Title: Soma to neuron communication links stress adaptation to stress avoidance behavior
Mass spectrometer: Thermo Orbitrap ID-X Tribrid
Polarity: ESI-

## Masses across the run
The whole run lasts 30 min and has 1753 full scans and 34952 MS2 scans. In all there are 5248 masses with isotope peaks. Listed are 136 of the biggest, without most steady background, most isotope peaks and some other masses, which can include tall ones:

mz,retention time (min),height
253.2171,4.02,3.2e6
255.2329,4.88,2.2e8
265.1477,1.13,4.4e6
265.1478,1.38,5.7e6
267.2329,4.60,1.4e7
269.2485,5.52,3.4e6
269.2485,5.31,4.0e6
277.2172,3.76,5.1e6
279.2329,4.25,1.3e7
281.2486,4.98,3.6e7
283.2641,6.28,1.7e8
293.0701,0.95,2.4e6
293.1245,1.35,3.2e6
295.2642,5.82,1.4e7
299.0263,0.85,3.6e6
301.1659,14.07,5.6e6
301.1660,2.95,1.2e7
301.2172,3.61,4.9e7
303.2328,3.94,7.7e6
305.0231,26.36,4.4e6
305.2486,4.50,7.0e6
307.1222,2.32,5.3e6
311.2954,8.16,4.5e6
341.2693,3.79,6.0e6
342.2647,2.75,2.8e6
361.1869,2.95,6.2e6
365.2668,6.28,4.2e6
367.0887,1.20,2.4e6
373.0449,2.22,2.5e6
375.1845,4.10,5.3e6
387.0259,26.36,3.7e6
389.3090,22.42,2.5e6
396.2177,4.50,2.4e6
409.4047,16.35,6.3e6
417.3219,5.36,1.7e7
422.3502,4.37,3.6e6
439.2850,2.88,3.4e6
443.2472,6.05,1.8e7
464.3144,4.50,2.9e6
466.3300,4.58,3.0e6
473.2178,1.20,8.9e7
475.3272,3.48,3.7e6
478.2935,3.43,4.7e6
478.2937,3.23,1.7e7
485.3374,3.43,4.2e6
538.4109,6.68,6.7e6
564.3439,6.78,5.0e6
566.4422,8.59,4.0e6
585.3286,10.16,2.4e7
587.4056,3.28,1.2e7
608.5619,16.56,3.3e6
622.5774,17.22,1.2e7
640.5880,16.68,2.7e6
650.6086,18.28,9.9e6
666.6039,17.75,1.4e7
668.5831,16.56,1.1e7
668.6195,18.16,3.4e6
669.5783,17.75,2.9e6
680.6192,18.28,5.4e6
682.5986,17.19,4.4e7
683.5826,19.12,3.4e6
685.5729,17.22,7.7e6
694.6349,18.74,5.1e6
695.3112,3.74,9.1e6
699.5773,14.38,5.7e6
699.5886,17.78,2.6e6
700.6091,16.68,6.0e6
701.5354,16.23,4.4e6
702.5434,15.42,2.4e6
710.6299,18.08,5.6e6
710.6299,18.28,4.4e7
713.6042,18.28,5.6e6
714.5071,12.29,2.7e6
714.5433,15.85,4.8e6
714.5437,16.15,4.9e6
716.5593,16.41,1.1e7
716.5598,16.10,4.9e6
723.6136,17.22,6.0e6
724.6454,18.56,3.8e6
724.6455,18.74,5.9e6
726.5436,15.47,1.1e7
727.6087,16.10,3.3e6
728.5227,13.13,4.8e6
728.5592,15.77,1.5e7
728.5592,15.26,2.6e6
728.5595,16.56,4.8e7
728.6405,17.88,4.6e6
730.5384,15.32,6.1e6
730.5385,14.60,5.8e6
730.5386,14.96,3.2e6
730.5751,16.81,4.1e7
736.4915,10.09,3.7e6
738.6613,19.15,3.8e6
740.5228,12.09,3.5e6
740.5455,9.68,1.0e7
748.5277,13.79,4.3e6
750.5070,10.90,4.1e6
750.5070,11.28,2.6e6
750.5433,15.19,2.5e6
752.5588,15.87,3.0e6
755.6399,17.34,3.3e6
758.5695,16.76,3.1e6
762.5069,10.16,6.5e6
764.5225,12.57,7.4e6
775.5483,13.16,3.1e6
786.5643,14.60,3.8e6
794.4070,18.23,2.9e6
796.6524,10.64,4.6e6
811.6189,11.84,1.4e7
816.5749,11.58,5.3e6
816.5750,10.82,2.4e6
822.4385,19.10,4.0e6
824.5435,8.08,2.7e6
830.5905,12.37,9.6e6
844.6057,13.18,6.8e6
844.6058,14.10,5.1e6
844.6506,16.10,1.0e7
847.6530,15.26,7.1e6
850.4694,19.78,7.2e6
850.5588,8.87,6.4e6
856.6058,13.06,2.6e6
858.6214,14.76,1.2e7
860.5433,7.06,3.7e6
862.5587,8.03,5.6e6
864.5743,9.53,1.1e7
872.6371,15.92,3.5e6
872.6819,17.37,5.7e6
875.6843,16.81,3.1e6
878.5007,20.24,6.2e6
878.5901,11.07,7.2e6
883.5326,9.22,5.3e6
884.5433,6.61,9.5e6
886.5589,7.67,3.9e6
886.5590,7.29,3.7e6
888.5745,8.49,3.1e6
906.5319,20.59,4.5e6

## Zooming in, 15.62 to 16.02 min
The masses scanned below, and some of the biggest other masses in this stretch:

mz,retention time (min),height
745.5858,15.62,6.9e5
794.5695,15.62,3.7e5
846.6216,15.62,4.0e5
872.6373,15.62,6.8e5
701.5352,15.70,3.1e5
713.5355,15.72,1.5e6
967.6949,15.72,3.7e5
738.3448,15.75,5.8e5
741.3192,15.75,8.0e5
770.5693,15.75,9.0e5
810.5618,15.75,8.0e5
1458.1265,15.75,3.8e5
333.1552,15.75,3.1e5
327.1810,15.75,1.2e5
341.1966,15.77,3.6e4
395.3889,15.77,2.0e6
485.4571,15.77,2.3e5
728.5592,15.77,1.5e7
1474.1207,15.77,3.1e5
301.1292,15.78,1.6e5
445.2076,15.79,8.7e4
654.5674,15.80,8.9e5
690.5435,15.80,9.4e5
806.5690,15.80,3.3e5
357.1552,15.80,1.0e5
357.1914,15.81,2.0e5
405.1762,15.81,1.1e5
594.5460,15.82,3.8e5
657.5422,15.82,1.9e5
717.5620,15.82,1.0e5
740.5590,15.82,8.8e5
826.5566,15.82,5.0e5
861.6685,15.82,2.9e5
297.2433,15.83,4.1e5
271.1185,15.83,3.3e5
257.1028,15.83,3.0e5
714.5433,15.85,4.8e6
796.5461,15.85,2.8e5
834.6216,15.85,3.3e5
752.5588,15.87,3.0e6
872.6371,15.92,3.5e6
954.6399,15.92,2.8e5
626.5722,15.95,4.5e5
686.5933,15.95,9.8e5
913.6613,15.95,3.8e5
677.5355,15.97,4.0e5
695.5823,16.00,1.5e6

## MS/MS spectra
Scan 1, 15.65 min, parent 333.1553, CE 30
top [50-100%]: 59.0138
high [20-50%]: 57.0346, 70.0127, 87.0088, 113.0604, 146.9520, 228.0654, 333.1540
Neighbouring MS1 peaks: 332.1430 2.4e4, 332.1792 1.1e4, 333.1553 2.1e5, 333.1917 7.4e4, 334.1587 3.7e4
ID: Ion formula C15H25O8-; adduct and structure open.
Peaks:
- 57.0346 C3H5O-
- 59.0138 C2H3O2-
- 87.0088 C3H3O3-
- 113.0604 C6H9O2-
- 333.1540 C15H25O8- precursor

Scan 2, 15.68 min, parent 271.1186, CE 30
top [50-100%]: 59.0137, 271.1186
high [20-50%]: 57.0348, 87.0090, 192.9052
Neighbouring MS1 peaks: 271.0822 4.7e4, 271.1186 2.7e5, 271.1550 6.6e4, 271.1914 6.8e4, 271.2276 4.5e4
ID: Ion formula C13H19O6-; adduct and structure open.
Peaks:
- 57.0348 C3H5O-
- 59.0137 C2H3O2-
- 87.0090 C3H3O3- loss of C10H16O3
- 271.1186 C13H19O6- precursor

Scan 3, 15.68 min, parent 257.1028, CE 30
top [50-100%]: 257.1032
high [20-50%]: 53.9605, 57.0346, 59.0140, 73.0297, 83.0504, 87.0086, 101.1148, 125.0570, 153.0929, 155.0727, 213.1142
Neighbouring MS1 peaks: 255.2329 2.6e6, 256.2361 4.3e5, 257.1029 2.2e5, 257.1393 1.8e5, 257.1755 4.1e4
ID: Ion formula C12H17O6-; adduct and structure open.
Peaks:
- 57.0346 C3H5O-
- 59.0140 C2H3O2- loss of C10H14O4
- 73.0297 C3H5O2- loss of C9H12O4
- 83.0504 C5H7O- loss of C7H10O5
- 87.0086 C3H3O3- loss of C9H14O3
- 153.0929 C9H13O2- loss of C3H4O4
- 257.1032 C12H17O6- precursor

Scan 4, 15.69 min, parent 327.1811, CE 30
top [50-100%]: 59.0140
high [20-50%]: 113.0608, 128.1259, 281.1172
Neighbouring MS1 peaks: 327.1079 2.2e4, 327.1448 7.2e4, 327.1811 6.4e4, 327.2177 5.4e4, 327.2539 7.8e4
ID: Ion formula C17H27O6-; adduct and structure open.
Peaks:
- 59.0140 C2H3O2-
- 113.0608 C6H9O2-

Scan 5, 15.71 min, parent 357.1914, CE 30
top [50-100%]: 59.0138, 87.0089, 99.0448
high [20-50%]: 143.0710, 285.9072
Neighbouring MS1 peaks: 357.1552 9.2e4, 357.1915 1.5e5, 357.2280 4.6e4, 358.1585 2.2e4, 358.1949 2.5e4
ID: Ion formula C18H29O7-; adduct and structure open.
Peaks:
- 59.0138 C2H3O2-
- 87.0089 C3H3O3-
- 99.0448 C5H7O2-
- 143.0710 C7H11O3-

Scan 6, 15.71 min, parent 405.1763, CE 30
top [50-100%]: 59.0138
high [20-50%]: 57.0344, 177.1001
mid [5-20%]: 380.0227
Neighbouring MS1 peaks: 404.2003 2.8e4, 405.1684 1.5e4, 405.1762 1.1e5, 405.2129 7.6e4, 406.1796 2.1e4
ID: Ion formula C18H29O10-; adduct and structure open.
Peaks:
- 57.0344 C3H5O-
- 59.0138 C2H3O2-

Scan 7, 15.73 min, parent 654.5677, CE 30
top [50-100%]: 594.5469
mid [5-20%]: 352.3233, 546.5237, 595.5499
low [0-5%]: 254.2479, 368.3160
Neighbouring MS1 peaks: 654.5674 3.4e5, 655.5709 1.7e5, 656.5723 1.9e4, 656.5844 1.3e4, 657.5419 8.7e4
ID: Ion formula C39H76NO6-; adduct and structure open.
Peaks:
- 594.5469 C37H72NO4- loss of C2H4O2

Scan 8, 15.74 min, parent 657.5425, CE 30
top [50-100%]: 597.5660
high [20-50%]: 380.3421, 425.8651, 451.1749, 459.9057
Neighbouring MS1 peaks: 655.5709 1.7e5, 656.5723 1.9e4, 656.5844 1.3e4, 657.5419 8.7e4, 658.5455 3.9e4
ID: Appears at about the same time as scan 7, and the two masses fit one molecule, C37H73NO4, as [M+CH3COO]- there and [M+NO3]- here. From this scan alone: Likely inorganic or metal-containing ion.

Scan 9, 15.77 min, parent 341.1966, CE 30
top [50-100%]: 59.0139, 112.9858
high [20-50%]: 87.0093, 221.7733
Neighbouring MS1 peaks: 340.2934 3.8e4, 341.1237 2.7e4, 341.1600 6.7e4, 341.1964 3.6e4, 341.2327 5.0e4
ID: Ion formula C18H29O6-; adduct and structure open.
Ranked candidates for C17H28O4 [M+HCOO]-:
- tanacetol B, C=C1CC(OC(C)=O)C=C(C)CCC(C(C)(C)O)CC1O, p=0.07
- C=C1CCC=C(COC(C)=O)CCC(C(C)C)C(O)C1O, p=0.05
- none of these, p=0.88
Peaks:
- 59.0139 C2H3O2-
- 87.0093 C3H3O3-

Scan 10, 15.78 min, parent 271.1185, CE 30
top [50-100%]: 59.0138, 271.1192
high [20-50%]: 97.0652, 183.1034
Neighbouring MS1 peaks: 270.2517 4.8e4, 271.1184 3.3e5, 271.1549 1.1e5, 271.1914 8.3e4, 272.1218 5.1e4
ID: Ion formula C13H19O6-; adduct and structure open.
Peaks:
- 59.0138 C2H3O2-
- 97.0652 C6H9O- loss of C7H10O5
- 183.1034 C10H15O3- loss of C3H4O3
- 271.1192 C13H19O6- precursor

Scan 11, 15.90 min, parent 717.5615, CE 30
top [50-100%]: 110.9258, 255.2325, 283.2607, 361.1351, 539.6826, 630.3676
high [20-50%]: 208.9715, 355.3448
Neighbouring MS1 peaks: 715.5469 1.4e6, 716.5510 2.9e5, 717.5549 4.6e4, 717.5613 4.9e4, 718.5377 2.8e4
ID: Ion formula C40H79NO7P-; adduct and structure open. The selected precursor is its M+1 isotope peak.

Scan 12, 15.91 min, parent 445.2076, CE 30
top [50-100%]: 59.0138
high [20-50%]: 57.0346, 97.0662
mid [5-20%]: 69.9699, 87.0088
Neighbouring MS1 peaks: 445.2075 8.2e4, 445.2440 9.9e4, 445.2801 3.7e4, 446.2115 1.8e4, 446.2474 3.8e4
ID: Best ion formula, uncertain: C21H33O10-. The spectrum may be mixed.
Peaks:
- 57.0346 C3H5O-
- 59.0138 C2H3O2-
- 87.0088 C3H3O3-
- 97.0662 C6H9O-

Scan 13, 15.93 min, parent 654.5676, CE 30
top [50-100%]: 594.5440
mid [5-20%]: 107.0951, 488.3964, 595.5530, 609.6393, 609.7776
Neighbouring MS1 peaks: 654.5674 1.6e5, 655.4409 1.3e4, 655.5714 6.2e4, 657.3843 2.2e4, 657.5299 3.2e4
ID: Best ion formula, uncertain: C39H76NO6-.

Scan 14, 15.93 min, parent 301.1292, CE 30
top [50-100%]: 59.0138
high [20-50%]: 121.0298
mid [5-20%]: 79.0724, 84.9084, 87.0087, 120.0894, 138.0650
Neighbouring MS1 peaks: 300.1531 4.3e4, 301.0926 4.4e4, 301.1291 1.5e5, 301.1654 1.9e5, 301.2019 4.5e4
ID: Best ion formula, uncertain: C14H21O7-. The spectrum may be mixed.
Peaks:
- 59.0138 C2H3O2-
- 87.0087 C3H3O3-
- 121.0298 C7H5O2- loss of C7H16O5

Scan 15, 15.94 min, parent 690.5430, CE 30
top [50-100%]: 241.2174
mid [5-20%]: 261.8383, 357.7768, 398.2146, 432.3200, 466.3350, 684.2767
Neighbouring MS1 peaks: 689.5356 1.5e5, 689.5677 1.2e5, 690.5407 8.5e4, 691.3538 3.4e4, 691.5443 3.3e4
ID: A weak lead: PC O-30:0, C38H78NO7P, [M-H]-.
Peaks:
- 241.2174 C15H29O2-

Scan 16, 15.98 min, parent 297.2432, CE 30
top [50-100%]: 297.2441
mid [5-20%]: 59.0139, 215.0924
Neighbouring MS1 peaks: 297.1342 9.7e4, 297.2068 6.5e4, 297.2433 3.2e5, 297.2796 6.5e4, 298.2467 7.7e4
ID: Ion formula C18H33O3-; adduct and structure open. A better scan would help confirm this.

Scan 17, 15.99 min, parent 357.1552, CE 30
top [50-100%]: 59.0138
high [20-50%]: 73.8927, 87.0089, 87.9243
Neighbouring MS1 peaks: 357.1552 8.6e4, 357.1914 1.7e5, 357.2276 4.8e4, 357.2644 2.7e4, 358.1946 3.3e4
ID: Best ion formula, uncertain: C17H25O8-. The spectrum may be mixed.
Peaks:
- 59.0138 C2H3O2-
- 87.0089 C3H3O3-

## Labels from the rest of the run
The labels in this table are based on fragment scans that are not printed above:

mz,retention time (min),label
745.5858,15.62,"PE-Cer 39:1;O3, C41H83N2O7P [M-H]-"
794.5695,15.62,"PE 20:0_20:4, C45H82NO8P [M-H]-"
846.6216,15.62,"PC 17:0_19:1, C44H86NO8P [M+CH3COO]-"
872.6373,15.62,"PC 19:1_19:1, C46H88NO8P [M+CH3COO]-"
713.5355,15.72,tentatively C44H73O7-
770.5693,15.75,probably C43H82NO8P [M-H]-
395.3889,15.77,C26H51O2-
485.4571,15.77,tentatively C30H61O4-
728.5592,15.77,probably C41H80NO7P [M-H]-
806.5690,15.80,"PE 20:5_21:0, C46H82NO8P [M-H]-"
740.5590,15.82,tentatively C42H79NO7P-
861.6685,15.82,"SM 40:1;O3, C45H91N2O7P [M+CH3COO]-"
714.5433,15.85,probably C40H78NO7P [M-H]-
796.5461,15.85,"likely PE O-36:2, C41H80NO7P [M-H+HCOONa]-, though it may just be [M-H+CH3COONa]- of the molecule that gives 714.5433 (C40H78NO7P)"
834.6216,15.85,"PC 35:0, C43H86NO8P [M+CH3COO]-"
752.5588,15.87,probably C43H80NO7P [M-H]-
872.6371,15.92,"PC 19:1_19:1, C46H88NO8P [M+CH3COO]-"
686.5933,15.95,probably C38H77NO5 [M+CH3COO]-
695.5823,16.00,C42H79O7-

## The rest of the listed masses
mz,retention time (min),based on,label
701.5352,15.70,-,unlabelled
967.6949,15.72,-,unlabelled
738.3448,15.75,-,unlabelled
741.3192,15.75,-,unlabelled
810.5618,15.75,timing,probably [M-H+CH3COONa]- of the molecule that gives 728.5592 (C41H80NO7P)
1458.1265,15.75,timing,probably [2M-H]- of the molecule that gives 728.5592 (C41H80NO7P)
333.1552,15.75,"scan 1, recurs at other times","C15H25O8- (perhaps background, or a peak's tail)"
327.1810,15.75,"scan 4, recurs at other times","C17H27O6- (perhaps background, or a peak's tail)"
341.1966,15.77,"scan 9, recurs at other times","C18H29O6- (perhaps background, or a peak's tail)"
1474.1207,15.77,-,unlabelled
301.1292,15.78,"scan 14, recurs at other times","tentatively C14H21O7- (the spectrum may be mixed) (perhaps background, or a peak's tail)"
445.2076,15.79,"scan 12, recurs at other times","tentatively C21H33O10- (the spectrum may be mixed) (perhaps background, or a peak's tail)"
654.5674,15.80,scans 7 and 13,"C39H76NO6-, which with 594.5460 and 657.5422 fits [M+CH3COO]- of C37H73NO4"
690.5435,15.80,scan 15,"tentatively PC O-30:0, C38H78NO7P [M-H]-"
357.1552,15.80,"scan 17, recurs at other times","tentatively C17H25O8- (the spectrum may be mixed) (perhaps background, or a peak's tail)"
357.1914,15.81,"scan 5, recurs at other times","C18H29O7- (perhaps background, or a peak's tail)"
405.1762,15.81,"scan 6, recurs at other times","C18H29O10- (perhaps background, or a peak's tail)"
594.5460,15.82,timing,probably [M-H]- of the molecule that gives 654.5674 (C37H73NO4)
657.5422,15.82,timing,probably [M+NO3]- of the molecule that gives 654.5674 (C37H73NO4)
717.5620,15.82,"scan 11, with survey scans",probably an isotope peak of 714.5433
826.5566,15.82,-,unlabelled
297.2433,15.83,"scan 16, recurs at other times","probably C18H33O3- (perhaps background, or a peak's tail)"
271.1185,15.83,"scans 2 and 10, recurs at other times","C13H19O6- (perhaps background, or a peak's tail)"
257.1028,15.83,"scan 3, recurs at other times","C12H17O6- (perhaps background, or a peak's tail)"
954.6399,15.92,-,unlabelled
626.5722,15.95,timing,probably [M-H]- of the molecule that gives 686.5933 (C38H77NO5)
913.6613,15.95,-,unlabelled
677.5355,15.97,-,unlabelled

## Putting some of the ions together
- At 15.77 min, 3 masses probably come from one molecule, C41H80NO7P: 728.5592 [M-H]-, 810.5618 [M-H+CH3COONa]- and 1458.1265 [2M-H]-.
- At 15.80 min, 3 masses probably come from one molecule, C37H73NO4: 654.5674 [M+CH3COO]-, 594.5460 [M-H]- and 657.5422 [M+NO3]-.
- At 15.95 min, 2 masses probably come from one molecule, C38H77NO5: 686.5933 [M+CH3COO]- and 626.5722 [M-H]-.